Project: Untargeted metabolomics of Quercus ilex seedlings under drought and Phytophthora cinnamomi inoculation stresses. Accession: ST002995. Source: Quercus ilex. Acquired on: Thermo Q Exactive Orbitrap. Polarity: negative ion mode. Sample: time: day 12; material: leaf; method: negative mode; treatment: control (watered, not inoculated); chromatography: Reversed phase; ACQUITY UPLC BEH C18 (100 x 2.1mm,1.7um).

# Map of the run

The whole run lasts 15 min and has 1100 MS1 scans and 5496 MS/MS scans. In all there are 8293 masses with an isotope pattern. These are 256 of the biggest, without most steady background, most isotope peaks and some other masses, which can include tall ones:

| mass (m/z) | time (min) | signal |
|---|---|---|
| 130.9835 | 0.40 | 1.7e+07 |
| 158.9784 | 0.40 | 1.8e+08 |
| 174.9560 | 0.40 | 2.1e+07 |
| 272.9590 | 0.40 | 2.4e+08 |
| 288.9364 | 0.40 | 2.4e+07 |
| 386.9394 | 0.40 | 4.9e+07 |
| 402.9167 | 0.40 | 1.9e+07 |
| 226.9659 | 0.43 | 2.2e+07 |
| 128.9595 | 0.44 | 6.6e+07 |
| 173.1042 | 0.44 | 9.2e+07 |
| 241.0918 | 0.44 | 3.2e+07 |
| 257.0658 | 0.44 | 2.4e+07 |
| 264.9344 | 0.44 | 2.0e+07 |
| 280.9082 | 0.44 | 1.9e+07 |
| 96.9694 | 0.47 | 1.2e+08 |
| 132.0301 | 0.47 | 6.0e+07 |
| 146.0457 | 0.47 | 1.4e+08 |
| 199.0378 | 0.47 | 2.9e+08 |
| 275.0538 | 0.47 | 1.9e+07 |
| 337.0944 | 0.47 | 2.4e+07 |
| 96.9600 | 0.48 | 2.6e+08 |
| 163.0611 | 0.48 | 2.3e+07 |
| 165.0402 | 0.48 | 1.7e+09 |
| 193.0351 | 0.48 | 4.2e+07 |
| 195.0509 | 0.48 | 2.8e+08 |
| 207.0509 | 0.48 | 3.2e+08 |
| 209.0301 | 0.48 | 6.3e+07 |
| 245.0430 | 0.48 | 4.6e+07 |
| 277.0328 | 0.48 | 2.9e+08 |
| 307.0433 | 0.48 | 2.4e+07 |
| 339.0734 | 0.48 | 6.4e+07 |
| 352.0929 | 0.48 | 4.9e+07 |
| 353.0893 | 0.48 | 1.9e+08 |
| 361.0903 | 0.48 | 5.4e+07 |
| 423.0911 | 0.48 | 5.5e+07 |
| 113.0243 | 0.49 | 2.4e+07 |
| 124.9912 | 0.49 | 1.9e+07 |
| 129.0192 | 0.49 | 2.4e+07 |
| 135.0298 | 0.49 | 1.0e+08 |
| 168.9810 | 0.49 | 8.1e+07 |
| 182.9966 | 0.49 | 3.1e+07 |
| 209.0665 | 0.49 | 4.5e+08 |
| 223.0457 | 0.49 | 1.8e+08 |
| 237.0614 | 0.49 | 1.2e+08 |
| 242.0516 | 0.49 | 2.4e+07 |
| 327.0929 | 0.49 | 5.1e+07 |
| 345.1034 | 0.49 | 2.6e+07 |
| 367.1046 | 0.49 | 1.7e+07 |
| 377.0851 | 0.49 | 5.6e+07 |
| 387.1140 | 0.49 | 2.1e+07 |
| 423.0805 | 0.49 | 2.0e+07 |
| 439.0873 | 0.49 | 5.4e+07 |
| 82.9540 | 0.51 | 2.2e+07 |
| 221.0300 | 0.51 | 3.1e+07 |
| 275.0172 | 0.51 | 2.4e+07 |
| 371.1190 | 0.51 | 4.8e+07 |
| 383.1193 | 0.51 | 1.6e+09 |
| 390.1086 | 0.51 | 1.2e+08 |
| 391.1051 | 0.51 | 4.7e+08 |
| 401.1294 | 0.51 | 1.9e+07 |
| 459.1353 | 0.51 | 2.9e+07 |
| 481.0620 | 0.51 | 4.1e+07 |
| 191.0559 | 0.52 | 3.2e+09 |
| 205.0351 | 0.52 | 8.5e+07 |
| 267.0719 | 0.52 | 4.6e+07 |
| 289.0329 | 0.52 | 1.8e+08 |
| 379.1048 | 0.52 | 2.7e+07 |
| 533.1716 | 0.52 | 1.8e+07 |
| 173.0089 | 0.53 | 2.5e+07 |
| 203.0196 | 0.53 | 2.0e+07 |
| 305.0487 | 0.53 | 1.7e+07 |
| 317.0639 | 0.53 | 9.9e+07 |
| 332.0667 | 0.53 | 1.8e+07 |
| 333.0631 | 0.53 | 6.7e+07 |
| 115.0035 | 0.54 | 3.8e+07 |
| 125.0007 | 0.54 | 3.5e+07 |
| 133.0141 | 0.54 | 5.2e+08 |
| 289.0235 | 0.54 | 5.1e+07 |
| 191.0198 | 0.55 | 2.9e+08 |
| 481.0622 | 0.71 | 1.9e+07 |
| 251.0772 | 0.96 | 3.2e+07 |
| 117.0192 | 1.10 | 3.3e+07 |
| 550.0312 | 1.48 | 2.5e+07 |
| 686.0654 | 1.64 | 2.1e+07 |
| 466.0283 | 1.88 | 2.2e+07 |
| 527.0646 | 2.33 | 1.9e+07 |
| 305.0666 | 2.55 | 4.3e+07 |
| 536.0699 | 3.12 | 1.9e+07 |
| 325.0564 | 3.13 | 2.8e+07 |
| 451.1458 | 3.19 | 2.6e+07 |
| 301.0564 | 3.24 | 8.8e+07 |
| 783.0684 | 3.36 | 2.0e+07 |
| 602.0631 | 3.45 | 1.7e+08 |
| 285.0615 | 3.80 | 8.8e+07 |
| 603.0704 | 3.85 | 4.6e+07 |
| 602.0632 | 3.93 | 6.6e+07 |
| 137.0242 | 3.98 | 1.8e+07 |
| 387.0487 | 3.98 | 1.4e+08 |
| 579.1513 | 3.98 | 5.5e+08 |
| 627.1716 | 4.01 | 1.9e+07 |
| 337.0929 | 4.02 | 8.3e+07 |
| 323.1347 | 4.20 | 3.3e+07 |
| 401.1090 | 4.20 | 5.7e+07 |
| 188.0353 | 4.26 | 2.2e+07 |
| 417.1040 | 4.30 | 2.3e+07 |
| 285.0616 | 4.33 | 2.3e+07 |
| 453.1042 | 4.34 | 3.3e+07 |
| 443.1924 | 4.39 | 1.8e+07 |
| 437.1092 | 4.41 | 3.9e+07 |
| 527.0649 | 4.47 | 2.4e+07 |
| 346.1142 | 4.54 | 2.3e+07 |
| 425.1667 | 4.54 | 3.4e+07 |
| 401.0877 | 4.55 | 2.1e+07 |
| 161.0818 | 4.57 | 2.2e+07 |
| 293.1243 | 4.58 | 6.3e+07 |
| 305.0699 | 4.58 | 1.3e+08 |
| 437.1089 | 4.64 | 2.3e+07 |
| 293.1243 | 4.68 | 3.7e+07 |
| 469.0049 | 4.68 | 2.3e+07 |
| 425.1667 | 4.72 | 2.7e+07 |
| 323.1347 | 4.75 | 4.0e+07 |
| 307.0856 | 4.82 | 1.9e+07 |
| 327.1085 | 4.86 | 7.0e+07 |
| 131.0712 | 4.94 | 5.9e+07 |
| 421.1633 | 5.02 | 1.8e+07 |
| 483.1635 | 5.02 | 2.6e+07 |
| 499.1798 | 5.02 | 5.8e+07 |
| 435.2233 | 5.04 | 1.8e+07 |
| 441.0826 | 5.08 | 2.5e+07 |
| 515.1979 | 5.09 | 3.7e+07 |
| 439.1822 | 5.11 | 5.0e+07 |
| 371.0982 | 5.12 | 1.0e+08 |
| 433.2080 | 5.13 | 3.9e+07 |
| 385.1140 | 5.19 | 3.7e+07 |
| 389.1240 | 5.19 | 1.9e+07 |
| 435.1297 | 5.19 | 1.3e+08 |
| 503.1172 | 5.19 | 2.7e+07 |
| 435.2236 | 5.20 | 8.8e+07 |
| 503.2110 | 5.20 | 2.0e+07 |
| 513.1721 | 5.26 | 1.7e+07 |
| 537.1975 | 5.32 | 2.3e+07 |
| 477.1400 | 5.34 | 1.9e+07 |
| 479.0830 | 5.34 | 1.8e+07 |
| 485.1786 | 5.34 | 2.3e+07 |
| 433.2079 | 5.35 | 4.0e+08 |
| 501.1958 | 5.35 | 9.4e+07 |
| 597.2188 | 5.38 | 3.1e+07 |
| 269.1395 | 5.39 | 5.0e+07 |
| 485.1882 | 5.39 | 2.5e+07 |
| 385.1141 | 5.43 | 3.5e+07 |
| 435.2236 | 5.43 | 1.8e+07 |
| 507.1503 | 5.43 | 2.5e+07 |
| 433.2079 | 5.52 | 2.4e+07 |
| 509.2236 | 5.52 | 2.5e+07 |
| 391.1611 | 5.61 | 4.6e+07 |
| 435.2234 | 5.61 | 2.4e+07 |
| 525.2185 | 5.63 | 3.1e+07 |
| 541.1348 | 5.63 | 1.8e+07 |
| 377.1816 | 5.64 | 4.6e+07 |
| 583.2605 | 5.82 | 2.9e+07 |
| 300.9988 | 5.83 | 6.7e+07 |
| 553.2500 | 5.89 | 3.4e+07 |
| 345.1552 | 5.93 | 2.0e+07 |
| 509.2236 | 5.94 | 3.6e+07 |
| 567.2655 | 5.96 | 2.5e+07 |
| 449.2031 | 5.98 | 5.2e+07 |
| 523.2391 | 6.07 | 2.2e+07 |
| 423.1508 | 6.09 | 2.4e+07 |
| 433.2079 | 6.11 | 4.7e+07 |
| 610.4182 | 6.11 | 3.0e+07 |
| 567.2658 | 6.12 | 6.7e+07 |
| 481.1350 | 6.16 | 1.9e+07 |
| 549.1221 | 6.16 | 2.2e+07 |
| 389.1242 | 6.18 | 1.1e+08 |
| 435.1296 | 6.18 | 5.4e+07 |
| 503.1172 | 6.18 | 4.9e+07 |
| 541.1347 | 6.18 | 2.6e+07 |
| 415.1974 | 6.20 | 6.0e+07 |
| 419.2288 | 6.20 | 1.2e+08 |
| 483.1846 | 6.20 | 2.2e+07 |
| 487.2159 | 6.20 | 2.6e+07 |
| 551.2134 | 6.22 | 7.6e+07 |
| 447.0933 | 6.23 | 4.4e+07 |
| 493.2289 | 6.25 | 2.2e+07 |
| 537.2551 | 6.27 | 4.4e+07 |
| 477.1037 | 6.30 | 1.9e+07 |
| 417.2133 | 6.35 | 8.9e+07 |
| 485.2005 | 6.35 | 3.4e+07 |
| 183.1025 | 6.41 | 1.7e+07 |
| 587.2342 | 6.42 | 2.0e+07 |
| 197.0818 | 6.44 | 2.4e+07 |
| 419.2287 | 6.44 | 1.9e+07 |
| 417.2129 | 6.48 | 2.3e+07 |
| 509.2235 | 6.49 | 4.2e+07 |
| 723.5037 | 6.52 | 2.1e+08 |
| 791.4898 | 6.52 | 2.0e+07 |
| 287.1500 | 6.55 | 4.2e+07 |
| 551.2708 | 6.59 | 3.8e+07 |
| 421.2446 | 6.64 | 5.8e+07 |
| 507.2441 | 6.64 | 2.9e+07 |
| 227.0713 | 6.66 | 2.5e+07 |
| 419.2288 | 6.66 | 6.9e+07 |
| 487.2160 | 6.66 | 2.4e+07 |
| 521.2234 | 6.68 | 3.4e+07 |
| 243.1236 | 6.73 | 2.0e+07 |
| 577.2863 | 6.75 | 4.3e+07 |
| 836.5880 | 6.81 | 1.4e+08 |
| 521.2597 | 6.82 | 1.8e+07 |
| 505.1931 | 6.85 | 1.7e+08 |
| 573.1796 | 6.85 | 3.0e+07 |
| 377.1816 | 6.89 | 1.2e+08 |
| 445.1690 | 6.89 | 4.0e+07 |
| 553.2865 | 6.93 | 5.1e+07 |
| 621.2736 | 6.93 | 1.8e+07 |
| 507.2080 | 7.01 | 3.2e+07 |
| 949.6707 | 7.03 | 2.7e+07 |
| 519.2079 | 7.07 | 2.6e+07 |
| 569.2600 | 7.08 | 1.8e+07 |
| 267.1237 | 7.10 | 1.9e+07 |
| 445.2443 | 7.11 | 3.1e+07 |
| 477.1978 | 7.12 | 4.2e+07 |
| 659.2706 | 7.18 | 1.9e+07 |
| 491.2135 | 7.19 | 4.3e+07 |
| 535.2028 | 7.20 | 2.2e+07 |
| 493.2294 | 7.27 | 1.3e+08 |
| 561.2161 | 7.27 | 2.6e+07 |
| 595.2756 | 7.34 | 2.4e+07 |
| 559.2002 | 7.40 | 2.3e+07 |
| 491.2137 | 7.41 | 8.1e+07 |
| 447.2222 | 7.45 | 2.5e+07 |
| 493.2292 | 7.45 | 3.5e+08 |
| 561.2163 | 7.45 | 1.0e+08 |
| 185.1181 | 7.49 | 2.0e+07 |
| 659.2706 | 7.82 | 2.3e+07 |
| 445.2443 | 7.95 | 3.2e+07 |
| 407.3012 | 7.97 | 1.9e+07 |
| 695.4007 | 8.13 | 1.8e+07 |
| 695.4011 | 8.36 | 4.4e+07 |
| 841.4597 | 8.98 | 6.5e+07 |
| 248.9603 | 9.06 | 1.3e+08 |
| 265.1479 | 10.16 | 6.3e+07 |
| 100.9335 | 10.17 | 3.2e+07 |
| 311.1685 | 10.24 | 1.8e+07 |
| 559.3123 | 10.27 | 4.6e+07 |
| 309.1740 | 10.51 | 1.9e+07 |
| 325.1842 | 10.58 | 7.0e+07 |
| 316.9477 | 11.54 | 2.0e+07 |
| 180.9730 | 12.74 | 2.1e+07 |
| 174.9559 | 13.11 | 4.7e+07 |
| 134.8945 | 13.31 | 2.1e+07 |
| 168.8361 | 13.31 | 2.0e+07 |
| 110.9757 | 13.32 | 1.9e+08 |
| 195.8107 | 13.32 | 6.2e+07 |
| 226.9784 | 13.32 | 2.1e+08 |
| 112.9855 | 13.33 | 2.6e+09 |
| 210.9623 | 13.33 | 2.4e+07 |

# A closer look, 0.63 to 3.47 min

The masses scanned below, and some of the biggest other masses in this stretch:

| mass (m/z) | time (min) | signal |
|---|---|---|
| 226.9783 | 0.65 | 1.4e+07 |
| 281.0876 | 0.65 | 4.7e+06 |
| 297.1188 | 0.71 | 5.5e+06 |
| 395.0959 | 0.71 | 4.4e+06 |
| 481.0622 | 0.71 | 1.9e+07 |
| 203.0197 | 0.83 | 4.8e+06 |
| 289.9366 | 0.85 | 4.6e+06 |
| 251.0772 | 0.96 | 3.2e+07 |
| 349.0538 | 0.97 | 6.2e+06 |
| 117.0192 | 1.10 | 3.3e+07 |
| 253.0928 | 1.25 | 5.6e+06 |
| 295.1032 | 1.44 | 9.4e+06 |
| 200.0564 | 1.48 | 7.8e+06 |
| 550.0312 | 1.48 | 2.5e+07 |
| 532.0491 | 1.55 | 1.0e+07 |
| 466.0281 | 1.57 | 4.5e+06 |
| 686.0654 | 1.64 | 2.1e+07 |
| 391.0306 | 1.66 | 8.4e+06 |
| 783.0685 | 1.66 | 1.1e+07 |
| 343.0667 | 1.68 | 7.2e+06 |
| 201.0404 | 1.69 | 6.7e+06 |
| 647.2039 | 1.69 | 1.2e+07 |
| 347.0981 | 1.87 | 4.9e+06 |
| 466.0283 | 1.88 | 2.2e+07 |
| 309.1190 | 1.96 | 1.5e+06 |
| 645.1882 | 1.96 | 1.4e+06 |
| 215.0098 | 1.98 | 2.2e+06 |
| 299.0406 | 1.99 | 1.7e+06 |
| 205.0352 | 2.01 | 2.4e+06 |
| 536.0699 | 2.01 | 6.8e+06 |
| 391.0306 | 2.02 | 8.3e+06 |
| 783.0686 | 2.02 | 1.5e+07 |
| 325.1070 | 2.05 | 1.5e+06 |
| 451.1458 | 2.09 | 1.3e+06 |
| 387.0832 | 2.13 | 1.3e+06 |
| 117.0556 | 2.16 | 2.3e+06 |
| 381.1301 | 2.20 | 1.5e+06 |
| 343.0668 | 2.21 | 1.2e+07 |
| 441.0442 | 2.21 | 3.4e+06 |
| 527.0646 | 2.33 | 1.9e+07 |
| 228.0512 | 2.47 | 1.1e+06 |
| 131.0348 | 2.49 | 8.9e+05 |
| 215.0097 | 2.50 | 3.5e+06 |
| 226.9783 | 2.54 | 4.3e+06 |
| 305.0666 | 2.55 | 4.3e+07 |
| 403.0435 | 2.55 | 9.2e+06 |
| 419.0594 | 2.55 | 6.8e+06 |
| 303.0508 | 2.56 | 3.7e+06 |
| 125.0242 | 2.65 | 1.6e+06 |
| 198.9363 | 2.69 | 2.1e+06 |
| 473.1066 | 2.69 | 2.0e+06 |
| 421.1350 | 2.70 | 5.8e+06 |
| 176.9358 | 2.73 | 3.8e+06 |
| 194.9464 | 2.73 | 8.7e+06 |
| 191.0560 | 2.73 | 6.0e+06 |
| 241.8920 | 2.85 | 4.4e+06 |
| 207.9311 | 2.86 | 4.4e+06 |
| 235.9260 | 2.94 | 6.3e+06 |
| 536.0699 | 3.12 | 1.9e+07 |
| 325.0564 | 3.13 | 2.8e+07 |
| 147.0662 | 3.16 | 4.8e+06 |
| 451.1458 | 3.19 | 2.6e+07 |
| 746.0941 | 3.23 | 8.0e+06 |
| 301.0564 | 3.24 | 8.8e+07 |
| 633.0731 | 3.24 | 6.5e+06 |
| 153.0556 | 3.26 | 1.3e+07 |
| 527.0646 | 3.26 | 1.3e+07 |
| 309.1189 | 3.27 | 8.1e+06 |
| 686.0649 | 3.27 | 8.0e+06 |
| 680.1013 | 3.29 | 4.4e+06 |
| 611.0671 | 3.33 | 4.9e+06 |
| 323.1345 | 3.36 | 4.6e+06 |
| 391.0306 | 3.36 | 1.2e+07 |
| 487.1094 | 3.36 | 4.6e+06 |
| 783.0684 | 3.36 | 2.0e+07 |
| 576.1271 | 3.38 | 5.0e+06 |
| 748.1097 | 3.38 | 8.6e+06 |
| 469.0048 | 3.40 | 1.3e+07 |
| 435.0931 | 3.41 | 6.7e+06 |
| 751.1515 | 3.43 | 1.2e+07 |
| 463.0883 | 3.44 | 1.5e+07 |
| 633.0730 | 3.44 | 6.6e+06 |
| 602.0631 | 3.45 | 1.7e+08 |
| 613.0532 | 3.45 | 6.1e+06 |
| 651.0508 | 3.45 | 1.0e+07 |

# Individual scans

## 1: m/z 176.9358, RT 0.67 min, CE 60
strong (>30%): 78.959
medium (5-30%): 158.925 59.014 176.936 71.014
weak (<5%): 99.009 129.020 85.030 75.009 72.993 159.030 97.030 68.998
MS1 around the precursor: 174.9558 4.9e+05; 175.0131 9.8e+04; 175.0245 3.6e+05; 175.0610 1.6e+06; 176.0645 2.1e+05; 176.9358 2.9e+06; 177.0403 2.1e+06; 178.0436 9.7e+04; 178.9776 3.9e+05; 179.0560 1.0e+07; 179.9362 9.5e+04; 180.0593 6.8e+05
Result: Losses from the precursor: H3PO4 to 78.959. No formula scored well. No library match.

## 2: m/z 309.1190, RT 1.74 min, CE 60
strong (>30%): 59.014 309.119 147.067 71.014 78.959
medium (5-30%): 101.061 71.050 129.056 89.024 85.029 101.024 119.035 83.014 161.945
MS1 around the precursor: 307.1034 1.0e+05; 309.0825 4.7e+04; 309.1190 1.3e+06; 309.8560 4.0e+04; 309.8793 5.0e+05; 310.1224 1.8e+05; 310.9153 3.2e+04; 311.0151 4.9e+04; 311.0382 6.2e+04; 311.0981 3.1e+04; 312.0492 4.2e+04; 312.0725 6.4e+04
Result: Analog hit: Trehalose | OCC1OC(OC2OC(CO)C(O)C(O)C2O)C(O)C(O)C1O | [M-H]- | delta -31.9898 | -O2. That gives C12H22O9 ([M-H]-). Treat the relationship as a lead only.
Peak assignments: 59.014: C2H3O2- | 71.014: C3H3O2- | 83.014: C4H3O2- | 85.029: C4H5O2- | 89.024: C3H5O3- | 101.024: C4H5O3- | 119.035: C4H7O4- | 129.056: C6H9O3- | 147.067: C6H11O4- | 309.119: precursor

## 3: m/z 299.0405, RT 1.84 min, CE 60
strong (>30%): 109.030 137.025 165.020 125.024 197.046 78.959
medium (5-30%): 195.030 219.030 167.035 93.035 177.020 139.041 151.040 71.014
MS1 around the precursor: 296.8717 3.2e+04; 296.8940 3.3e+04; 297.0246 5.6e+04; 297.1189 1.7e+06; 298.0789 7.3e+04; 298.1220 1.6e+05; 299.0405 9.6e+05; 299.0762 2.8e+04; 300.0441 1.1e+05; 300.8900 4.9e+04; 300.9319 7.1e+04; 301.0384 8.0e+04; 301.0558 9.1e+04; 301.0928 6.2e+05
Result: Ion C12H11O9-, likely [M-H]- of C12H12O9; structure open. Confidence 0.98.
Peak assignments: 71.014: C3H3O2- | 93.035: C6H5O- | 109.030: C6H5O2- | 125.024: C6H5O3- | 137.025: C7H5O3- | 139.041: C7H7O3- | 151.040: C8H7O3- | 165.020: C8H5O4- | 167.035: C8H7O4- | 177.020: C9H5O4- | 195.030: C9H7O5- | 197.046: C9H9O5- | 219.030: C11H7O5-

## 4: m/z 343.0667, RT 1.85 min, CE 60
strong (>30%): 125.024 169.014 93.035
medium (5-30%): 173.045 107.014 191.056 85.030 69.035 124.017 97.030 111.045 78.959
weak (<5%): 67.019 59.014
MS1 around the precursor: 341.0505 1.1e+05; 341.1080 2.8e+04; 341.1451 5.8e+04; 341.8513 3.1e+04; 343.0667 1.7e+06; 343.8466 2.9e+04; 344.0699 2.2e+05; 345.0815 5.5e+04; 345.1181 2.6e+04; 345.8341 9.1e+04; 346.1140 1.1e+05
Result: The ion is C14H15O10-. Confidence 1.00. Likely class: Organooxygen compounds.
Peak assignments: 59.014: C2H3O2- | 67.019: C4H3O- | 69.035: C4H5O- | 85.030: C4H5O2- | 93.035: C6H5O- | 97.030: C5H5O2- | 111.045: C6H7O2- | 125.024: C6H5O3- | 169.014: C7H5O5- | 173.045: C7H9O5- | 191.056: C7H11O6-

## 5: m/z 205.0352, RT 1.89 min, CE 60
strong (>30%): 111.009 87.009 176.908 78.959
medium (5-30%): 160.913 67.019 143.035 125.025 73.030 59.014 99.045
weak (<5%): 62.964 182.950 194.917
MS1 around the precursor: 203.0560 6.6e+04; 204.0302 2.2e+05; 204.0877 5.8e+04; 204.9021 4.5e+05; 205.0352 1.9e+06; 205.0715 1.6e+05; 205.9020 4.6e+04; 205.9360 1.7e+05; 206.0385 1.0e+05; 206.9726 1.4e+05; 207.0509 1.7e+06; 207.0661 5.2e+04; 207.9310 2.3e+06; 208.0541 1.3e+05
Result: Ion C7H9O7-, likely [M-H]- of C7H10O7; structure open. Confidence 1.00. Likely class: Carboxylic acids and derivatives.
Chance of each structure for C7H10O7 [M-H]-: 2-hydroxy-2-(2-methoxy-2-oxoethyl)butanedioic acid, COC(=O)CC(O)(CC(=O)O)C(=O)O (10%) | none of these (90%)
Peak assignments: 59.014: C2H3O2- | 67.019: C4H3O- | 73.030: C3H5O2- | 87.009: C3H3O3- | 99.045: C5H7O2- | 111.009: C5H3O3- | 125.025: C6H5O3- | 143.035: C6H7O4-

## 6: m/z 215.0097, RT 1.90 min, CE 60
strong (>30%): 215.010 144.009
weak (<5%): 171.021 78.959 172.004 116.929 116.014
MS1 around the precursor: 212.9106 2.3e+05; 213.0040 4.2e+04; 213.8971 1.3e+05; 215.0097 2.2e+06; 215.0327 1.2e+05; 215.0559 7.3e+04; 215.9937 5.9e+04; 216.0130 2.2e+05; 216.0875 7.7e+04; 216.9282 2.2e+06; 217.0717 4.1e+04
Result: Ion C10H3N2O4-, likely [M-H]- of C10H4N2O4; structure open. Confidence 0.99.
Chance of each structure for C10H4N2O4 [M-H]-: pyrrolo[3,4-f]isoindole-1,3,5,7-tetrone, O=c1[nH]c(=O)c2cc3c(=O)[nH]c(=O)c3cc12 (49%) | pyrrolo[3,4-e]isoindole-1,3,6,8-tetrone, O=c1[nH]c(=O)c2c1ccc1c(=O)[nH]c(=O)c12 (11%) | 3,5-diiminofuro[3,4-f][2]benzofuran-1,7-dione, N=c1oc(=O)c2cc3c(=O)oc(=N)c3cc12 (4%) | none of these (36%)

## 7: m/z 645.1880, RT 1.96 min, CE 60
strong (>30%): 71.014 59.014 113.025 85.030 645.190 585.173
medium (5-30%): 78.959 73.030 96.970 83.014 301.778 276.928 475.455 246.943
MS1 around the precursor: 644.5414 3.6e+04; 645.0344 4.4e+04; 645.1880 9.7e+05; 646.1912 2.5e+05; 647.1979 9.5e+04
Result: Ion C24H37O20-, likely [M-H]- of C24H38O20; structure open. Confidence 0.71.
Peak assignments: 59.014: C2H3O2- | 71.014: C3H3O2- | 73.030: C3H5O2- | 83.014: C4H3O2- | 85.030: C4H5O2- | 113.025: C5H5O3- | 645.190: precursor

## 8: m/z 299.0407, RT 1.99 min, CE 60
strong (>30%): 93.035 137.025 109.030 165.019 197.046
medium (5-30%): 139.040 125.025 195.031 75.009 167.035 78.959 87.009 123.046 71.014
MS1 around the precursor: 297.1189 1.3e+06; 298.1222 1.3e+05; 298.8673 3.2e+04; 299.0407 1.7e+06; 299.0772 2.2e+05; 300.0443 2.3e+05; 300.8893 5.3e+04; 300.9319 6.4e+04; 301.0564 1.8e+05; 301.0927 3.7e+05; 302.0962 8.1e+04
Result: Ion C12H11O9-, likely [M-H]- of C12H12O9; structure open. Confidence 0.99.
Peak assignments: 71.014: C3H3O2- | 75.009: C2H3O3- | 87.009: C3H3O3- | 93.035: C6H5O- | 109.030: C6H5O2- | 123.046: C7H7O2- | 125.025: C6H5O3- | 137.025: C7H5O3- | 139.040: C7H7O3- | 165.019: C8H5O4- | 167.035: C8H7O4- | 195.031: C9H7O5- | 197.046: C9H9O5-

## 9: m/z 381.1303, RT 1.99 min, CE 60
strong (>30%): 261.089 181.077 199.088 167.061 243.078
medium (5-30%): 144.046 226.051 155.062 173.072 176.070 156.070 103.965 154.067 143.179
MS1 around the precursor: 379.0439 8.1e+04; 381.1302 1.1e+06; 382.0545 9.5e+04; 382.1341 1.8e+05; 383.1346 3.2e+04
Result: Ion C17H21N2O8-, likely [M-H]- of C17H22N2O8; structure open. Confidence 0.89.
Chance of each structure for C17H22N2O8 [M-H]-: NC(Cc1c(C2(O)OC(CO)C(O)C(O)C2O)[nH]c2ccccc12)C(=O)O (10%) | none of these (90%)
Peak assignments: 144.046: C9H6NO- | 154.067: C11H8N- | 155.062: C10H7N2- | 156.070: C10H8N2-• | 167.061: C11H7N2- | 173.072: C10H9N2O- | 181.077: C12H9N2- | 199.088: C12H11N2O- | 243.078: C13H11N2O3- | 261.089: C13H13N2O4-

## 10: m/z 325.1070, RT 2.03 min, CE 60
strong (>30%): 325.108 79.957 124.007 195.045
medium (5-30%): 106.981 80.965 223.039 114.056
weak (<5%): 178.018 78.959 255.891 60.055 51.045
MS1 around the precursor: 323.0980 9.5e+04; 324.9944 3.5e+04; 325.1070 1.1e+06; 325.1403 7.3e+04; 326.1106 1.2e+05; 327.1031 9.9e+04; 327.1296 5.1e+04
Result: [M-H]- of C11H22N2O7S, probably CC(C)(CO)C(O)C(=O)NCCC(=O)NCCS(=O)(=O)O. Confidence 0.74. Likely class: Carboxylic acids and derivatives.
Chance of each structure for C11H22N2O7S [M-H]-: CC(C)(CO)C(O)C(=O)NCCC(=O)NCCS(=O)(=O)O (74%) | none of these (26%)
Peak assignments: 80.965: HO3S- | 106.981: C2H3O3S- | 114.056: C5H8NO2- | 124.007: C2H6NO3S- taurine | 178.018: C5H8NO4S- (piece *CCC(=O)NCCS(=O)(=O)O) | 195.045: C5H11N2O4S- (piece *NCCC(=O)NCCS(=O)(=O)O) | 223.039: C6H11N2O5S- (piece *C(=O)NCCC(=O)NCCS(=O)(=O)O) | 325.108: precursor

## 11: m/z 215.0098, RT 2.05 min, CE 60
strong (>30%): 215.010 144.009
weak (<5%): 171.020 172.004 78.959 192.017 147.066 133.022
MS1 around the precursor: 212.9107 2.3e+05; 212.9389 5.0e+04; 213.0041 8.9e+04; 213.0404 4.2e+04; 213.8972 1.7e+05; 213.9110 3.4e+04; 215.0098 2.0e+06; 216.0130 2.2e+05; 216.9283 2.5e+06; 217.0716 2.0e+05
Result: Ion C10H3N2O4-, likely [M-H]- of C10H4N2O4; structure open. Confidence 0.99.
Chance of each structure for C10H4N2O4 [M-H]-: pyrrolo[3,4-f]isoindole-1,3,5,7-tetrone, O=c1[nH]c(=O)c2cc3c(=O)[nH]c(=O)c3cc12 (49%) | pyrrolo[3,4-e]isoindole-1,3,6,8-tetrone, O=c1[nH]c(=O)c2c1ccc1c(=O)[nH]c(=O)c12 (11%) | 3,5-diiminofuro[3,4-f][2]benzofuran-1,7-dione, N=c1oc(=O)c2cc3c(=O)oc(=N)c3cc12 (4%) | none of these (36%)

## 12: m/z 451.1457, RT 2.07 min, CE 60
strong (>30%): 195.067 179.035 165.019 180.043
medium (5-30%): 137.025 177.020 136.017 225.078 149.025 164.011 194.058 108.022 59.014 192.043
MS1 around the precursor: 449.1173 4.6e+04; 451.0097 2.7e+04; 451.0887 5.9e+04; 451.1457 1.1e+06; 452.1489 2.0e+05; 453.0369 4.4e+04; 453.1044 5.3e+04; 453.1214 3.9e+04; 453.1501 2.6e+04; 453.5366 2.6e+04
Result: The ion is C18H27O13-. Confidence 0.99.
Peak assignments: 59.014: C2H3O2- | 108.022: C6H4O2-• | 136.017: C7H4O3-• | 137.025: C7H5O3- | 149.025: C8H5O3- | 165.019: C8H5O4- | 177.020: C9H5O4- | 179.035: C9H7O4- | 180.043: C9H8O4-• | 194.058: C10H10O4-• | 195.067: C10H11O4- | 225.078: C11H13O5-

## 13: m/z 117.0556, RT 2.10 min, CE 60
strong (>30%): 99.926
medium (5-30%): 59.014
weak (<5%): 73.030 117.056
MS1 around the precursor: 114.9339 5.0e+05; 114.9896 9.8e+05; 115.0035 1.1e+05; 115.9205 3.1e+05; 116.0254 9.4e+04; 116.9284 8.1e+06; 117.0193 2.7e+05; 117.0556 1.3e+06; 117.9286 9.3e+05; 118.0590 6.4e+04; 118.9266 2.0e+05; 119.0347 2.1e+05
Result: The ion is C5H9O3-. A better scan would help confirm this. The spectrum may be mixed.

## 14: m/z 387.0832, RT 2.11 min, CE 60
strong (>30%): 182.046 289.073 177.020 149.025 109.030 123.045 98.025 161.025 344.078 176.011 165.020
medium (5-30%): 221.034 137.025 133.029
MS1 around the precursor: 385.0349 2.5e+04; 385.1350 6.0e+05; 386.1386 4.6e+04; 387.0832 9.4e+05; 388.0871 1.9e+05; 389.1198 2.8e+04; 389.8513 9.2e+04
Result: Losses from the precursor: HNCO to 344.078. Candidate ion formulas, none certain: C18H15N2O8- 0.90. The first would be C18H16N2O8 as [M-H]-. Assuming C18H15N2O8-: fragment formulas: 344.078 C17H14NO7-, 289.073 C15H13O6-, 182.046 C8H8NO4-, 177.020 C9H5O4-, 165.020 C8H5O4-, 161.025 C9H5O3-, 149.025 C8H5O3-, 137.025 C7H5O3-, 133.029 C8H5O2-, 123.045 C7H7O2-, 109.030 C6H5O2-, 98.025 C4H4NO2-. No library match.

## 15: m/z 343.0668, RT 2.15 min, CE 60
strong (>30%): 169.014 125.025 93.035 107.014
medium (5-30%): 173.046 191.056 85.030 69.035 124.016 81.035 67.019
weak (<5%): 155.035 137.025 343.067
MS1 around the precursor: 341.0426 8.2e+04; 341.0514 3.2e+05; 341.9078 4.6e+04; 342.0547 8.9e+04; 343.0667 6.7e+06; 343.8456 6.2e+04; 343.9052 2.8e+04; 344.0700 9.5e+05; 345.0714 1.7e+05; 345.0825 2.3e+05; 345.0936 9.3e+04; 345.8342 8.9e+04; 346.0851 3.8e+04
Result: The ion is C14H15O10-. Confidence 1.00. Likely class: Organooxygen compounds.
Peak assignments: 67.019: C4H3O- | 69.035: C4H5O- | 81.035: C5H5O- | 85.030: C4H5O2- | 93.035: C6H5O- | 125.025: C6H5O3- | 137.025: C7H5O3- | 155.035: C7H7O4- | 169.014: C7H5O5- | 173.046: C7H9O5- | 191.056: C7H11O6- | 343.067: precursor

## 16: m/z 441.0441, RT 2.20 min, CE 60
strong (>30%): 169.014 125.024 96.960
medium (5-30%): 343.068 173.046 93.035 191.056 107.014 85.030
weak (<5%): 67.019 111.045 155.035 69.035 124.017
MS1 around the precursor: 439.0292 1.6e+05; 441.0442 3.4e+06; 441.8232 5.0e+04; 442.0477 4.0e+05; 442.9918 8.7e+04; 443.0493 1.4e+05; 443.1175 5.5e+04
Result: Losses from the precursor: H3PO4 to 343.068. Low-mass fragments fit 173.046 C7H9O5-, 125.024 C6H5O3-, 93.035 C6H5O-, 85.030 C4H5O2-. Often a marker: 93.035 (phenolate); isomers are possible. No formula scored well. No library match.

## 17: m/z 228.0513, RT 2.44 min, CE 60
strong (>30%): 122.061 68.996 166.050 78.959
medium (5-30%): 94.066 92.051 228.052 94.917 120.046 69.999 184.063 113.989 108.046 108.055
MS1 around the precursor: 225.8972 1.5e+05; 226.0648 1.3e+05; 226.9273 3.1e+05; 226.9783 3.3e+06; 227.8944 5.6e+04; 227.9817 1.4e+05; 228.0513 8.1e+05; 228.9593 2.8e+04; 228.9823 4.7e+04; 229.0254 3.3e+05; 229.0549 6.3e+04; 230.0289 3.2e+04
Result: Losses from the precursor: CO2 to 184.063. Low-mass fragments fit 122.061 C7H8NO-, 108.046 C6H6NO-, 94.066 C6H8N-, 92.051 C6H6N-. No formula scored well. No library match.

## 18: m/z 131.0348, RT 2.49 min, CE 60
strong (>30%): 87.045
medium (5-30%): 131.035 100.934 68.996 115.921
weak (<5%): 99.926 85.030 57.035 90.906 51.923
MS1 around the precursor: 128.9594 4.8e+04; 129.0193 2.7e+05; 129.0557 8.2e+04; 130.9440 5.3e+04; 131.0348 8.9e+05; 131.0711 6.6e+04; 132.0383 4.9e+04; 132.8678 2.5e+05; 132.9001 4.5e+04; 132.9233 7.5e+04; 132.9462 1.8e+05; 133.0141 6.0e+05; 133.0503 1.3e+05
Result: [M-H]- of C5H8O4; a weak lead is Glutaric acid, O=C(O)CCCC(=O)O or something close to it. Confidence 0.55. Likely class: Fatty Acyls.
Chance of each structure for C5H8O4 [M-H]-: Glutaric acid, O=C(O)CCCC(=O)O (46%) | none of these (54%)
Peak assignments: 87.045: C4H7O2- | 131.035: precursor

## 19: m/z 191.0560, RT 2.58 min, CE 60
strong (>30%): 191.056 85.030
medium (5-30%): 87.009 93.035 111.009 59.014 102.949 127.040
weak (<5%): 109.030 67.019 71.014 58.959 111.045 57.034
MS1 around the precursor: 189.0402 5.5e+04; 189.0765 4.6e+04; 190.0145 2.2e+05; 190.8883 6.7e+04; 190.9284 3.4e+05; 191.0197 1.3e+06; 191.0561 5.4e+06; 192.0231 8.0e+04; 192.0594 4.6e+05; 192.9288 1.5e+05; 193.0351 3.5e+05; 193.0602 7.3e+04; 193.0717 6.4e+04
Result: Neutral formula C7H12O6 ([M-H]-); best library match Quinic acid, SMILES O=C(O)C1(O)CC(O)C(O)C(O)C1. Belongs to Organic oxygen compounds > Organooxygen compounds.
Peak assignments: 57.034: C3H5O- | 59.014: C2H3O2- acetate or sugar cross-ring ion | 67.019: C4H3O- | 71.014: C3H3O2- | 85.030: C4H5O2- | 87.009: C3H3O3- | 93.035: C6H5O- | 109.030: C6H5O2- | 111.045: C6H7O2- | 127.040: C6H7O3- | 191.056: precursor

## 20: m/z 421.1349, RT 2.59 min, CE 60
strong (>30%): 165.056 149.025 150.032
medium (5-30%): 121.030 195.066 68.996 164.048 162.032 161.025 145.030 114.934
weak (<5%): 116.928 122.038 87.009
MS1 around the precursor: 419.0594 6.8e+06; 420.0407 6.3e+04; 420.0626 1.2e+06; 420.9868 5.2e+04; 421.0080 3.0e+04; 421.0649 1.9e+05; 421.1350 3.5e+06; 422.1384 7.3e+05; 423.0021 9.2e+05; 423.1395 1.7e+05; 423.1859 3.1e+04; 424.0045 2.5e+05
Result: The ion is C17H25O12-. Confidence 0.99. Likely class: Organooxygen compounds.
Peak assignments: 87.009: C3H3O3- | 121.030: C7H5O2- | 145.030: C9H5O2- | 149.025: C8H5O3- | 150.032: C8H6O3-• | 161.025: C9H5O3- | 164.048: C9H8O3-• | 165.056: C9H9O3- | 195.066: C10H11O4-

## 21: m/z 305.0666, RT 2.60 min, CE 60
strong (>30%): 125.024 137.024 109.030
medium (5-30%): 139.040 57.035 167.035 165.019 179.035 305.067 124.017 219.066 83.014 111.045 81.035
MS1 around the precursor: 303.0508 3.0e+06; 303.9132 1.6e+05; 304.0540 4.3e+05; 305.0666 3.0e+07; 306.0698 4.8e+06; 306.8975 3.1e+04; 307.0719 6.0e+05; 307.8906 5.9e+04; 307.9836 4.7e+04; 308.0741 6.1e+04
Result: Putatively Epigallocatechin (C15H14O7, [M-H]-): Oc1cc(O)c2c(c1)OC(c1cc(O)c(O)c(O)c1)C(O)C2 Isomers are not excluded. Class: Flavonoids.
Peak assignments: 57.035: C3H5O- | 81.035: C5H5O- | 83.014: C4H3O2- | 109.030: C6H5O2- | 111.045: C6H7O2- | 124.017: C6H4O3-• | 125.024: C6H5O3- (piece *c1cc(O)c(O)c(O)c1) | 137.024: C7H5O3- | 139.040: C7H7O3- | 165.019: C8H5O4- | 167.035: C8H7O4- | 179.035: C9H7O4- (piece *C1Oc2cc(O)cc(O)c2CC1O) | 219.066: C12H11O4- | 305.067: precursor

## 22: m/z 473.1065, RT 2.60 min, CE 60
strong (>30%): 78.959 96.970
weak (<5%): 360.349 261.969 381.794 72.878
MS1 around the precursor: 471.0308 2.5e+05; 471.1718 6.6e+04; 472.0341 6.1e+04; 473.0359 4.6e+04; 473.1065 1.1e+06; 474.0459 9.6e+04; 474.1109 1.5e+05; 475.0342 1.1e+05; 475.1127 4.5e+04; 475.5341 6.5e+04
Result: Tentative composition C16H26O14P-. Confidence 0.51.
Peak assignments: 78.959: O3P- | 96.970: H2O4P-

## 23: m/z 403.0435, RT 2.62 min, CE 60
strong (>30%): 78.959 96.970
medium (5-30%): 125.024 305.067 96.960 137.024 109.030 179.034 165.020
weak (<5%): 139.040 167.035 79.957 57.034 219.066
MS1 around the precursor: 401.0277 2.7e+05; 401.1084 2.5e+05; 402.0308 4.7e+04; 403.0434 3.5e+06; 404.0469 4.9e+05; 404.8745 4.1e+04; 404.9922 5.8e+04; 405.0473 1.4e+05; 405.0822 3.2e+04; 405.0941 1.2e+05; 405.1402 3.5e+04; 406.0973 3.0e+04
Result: The ion is C15H16O11P-. Confidence 0.91.
Peak assignments: 78.959: O3P- | 96.970: H2O4P- | 109.030: C6H5O2- | 125.024: C6H5O3- | 137.024: C7H5O3- | 139.040: C7H7O3- | 165.020: C8H5O4- | 167.035: C8H7O4- | 179.034: C9H7O4- | 305.067: C15H13O7-

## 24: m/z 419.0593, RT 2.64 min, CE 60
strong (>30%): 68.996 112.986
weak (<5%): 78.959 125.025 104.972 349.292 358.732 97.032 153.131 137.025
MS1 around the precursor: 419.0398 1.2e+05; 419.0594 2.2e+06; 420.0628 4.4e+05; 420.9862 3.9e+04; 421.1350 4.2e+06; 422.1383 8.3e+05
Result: Comes out with scan 21, and together they fit one molecule, C15H14O7, as [M-H]- there and [M+CF3COO]- here. So this ion is probably C17H14F3O9-.
Peak assignments: 68.996: CF3- | 112.986: C2F3O2-

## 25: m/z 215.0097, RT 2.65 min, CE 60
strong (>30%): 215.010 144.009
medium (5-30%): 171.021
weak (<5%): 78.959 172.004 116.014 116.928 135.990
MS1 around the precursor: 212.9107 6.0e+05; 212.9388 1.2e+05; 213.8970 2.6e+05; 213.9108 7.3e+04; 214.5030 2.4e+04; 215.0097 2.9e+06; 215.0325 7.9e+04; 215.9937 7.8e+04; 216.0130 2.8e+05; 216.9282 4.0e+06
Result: Ion C10H3N2O4-, likely [M-H]- of C10H4N2O4; structure open. Confidence 0.99.
Chance of each structure for C10H4N2O4 [M-H]-: pyrrolo[3,4-f]isoindole-1,3,5,7-tetrone, O=c1[nH]c(=O)c2cc3c(=O)[nH]c(=O)c3cc12 (49%) | pyrrolo[3,4-e]isoindole-1,3,6,8-tetrone, O=c1[nH]c(=O)c2c1ccc1c(=O)[nH]c(=O)c12 (11%) | 3,5-diiminofuro[3,4-f][2]benzofuran-1,7-dione, N=c1oc(=O)c2cc3c(=O)oc(=N)c3cc12 (4%) | none of these (36%)

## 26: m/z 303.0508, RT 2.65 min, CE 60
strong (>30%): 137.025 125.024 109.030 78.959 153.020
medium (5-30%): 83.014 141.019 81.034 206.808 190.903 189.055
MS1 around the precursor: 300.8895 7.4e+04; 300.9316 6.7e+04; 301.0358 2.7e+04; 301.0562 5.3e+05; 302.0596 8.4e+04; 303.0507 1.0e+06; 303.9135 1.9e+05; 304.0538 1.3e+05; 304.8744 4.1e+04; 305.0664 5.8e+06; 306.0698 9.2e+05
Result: The ion is C15H11O7-. Confidence 1.00.
Peak assignments: 81.034: C5H5O- | 83.014: C4H3O2- | 109.030: C6H5O2- | 125.024: C6H5O3- | 137.025: C7H5O3- | 141.019: C6H5O4- | 153.020: C7H5O4-

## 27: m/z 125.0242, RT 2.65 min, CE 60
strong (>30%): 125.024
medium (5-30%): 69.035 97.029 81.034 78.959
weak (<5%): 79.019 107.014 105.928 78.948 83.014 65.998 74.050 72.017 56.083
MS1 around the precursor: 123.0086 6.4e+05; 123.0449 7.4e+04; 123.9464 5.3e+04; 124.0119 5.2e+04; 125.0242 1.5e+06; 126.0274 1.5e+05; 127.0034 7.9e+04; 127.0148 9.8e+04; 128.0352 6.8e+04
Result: C6H6O3, [M-H]-: Pyrogallol or an isomer (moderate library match). Oc1cccc(O)c1O The spectrum does not separate it from 1,2,4-benzenetriol (Oc1ccc(O)c(O)c1). Class: Benzenoids / Phenols.
Peak assignments: 69.035: C4H5O- | 79.019: C5H3O- | 81.034: C5H5O- | 97.029: C5H5O2- | 125.024: precursor

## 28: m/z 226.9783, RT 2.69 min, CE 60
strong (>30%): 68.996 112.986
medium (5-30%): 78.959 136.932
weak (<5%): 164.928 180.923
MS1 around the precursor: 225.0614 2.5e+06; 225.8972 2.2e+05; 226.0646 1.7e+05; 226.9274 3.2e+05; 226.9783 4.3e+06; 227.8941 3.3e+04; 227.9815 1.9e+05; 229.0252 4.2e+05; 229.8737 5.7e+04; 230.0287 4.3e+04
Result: The ion is C4HF6O4-. Confidence 0.98. Likely class: Carboxylic acids and derivatives.
Peak assignments: 68.996: CF3- | 112.986: C2F3O2-

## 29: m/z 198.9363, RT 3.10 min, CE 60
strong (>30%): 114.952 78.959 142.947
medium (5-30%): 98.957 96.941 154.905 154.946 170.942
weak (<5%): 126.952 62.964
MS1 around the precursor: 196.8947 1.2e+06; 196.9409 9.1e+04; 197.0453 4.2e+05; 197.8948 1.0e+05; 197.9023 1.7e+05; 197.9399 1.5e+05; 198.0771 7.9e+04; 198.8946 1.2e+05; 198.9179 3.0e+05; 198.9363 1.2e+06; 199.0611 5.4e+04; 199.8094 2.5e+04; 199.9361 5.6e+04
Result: Likely inorganic or metal-containing ion. Confidence 0.80.

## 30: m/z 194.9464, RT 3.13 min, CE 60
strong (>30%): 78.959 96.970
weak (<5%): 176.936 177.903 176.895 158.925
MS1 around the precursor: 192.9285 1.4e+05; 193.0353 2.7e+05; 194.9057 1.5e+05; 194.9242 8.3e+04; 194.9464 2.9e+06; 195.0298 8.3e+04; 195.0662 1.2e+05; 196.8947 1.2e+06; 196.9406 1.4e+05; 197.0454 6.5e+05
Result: Likely inorganic or metal-containing ion. Confidence 0.80.

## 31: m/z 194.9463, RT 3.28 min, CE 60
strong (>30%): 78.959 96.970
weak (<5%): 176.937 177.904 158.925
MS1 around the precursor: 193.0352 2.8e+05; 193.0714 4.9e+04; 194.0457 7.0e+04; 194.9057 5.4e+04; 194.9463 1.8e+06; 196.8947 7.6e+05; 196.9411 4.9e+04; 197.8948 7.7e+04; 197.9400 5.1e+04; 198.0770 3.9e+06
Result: Likely inorganic or metal-containing ion. Confidence 0.80.

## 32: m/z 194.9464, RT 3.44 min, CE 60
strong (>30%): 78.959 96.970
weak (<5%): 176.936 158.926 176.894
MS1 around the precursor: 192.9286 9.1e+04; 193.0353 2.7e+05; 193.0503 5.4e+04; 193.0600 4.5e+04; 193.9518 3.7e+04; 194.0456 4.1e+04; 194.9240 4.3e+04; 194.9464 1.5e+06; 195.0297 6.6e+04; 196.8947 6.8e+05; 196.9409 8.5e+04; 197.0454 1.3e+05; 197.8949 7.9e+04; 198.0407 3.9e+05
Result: Likely inorganic or metal-containing ion. Confidence 0.80.

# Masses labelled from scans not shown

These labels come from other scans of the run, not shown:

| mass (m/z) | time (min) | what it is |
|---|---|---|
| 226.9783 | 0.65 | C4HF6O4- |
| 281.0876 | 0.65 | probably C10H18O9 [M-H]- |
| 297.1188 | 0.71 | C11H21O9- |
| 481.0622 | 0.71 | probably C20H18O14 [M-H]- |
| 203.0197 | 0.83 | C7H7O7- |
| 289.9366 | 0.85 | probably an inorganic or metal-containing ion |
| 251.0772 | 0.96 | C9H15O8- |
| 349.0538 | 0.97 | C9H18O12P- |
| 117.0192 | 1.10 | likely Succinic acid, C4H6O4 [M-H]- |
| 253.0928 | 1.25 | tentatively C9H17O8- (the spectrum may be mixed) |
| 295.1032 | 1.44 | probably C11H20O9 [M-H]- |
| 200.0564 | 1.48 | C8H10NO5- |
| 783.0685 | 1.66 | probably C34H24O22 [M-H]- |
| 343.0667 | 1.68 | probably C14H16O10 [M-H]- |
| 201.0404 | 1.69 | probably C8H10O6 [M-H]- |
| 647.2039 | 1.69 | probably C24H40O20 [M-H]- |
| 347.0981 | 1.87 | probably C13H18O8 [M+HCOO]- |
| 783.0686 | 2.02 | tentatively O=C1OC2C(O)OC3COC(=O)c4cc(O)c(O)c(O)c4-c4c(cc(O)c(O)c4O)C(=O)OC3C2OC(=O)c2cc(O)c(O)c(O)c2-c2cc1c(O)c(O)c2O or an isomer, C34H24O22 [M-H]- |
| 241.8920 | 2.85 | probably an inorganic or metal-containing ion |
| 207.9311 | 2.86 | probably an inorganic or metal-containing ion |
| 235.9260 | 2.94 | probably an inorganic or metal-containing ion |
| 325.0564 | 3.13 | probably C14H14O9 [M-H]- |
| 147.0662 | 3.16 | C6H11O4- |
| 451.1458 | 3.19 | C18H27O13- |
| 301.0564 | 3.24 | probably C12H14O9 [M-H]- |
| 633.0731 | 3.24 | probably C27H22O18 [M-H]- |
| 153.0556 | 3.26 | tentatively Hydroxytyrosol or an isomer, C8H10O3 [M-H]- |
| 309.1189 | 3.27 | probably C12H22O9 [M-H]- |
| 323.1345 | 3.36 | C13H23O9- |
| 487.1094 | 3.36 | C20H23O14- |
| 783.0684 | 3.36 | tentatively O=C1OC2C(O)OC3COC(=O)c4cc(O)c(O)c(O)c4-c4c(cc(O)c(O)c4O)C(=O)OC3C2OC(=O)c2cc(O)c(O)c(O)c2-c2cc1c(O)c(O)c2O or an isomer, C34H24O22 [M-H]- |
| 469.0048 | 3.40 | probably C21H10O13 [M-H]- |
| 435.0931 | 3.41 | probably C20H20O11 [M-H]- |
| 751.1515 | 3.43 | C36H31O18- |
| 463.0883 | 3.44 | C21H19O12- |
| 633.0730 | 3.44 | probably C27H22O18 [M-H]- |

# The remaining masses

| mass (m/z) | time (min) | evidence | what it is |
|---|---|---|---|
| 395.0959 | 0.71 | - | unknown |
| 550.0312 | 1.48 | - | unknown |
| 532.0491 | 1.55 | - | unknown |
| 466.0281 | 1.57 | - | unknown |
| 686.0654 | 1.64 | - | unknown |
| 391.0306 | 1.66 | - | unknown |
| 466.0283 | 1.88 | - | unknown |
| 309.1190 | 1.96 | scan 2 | probably C12H22O9 [M-H]- |
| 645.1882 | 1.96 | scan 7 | probably C24H38O20 [M-H]- |
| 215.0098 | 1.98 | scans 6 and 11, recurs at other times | probably C10H4N2O4 [M-H]- (perhaps background, or a peak's tail) |
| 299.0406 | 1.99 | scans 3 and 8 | probably C12H12O9 [M-H]- |
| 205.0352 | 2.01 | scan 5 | probably C7H10O7 [M-H]- |
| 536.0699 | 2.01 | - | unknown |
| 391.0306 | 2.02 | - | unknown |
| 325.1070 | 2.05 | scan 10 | likely CC(C)(CO)C(O)C(=O)NCCC(=O)NCCS(=O)(=O)O, C11H22N2O7S [M-H]- |
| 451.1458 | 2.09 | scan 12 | C18H27O13- |
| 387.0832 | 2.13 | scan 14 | unknown |
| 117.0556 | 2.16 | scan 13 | probably C5H9O3- (the spectrum may be mixed) |
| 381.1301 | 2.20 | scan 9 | probably C17H22N2O8 [M-H]- |
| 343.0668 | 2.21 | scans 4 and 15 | C14H15O10- |
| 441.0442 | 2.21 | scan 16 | unknown |
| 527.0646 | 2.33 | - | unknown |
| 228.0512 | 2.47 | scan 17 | unknown |
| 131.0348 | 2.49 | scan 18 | tentatively Glutaric acid or an isomer, C5H8O4 [M-H]- |
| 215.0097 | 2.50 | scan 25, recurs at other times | probably C10H4N2O4 [M-H]- (perhaps background, or a peak's tail) |
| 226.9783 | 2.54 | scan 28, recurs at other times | C4HF6O4- (perhaps background, or a peak's tail) |
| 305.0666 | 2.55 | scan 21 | putatively Epigallocatechin, C15H14O7 [M-H]- |
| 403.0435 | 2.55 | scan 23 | C15H16O11P- |
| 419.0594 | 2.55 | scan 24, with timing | probably [M+CF3COO]- of the molecule that gives 305.0666 (putatively Epigallocatechin) |
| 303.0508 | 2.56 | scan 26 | C15H11O7- |
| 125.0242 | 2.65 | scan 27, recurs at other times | tentatively Pyrogallol or an isomer, C6H6O3 [M-H]- (perhaps background, or a peak's tail) |
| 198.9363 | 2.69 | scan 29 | probably an inorganic or metal-containing ion |
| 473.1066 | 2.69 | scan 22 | tentatively C16H26O14P- |
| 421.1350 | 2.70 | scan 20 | C17H25O12- |
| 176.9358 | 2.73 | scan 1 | unknown |
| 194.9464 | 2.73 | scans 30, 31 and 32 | probably an inorganic or metal-containing ion |
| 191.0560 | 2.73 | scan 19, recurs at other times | putatively Quinic acid, C7H12O6 [M-H]- (perhaps background, or a peak's tail) |
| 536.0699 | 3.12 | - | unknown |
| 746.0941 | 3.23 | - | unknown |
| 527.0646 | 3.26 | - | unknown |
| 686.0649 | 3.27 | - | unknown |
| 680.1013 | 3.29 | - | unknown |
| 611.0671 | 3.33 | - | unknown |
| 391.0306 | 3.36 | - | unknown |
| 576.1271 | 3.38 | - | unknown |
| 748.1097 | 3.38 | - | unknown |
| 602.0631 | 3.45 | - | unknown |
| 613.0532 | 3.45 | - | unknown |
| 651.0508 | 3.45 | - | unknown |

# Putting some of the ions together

- At 2.55 min, 2 masses probably come from one molecule, putatively Epigallocatechin (C15H14O7): 305.0666 [M-H]- and 419.0594 [M+CF3COO]-.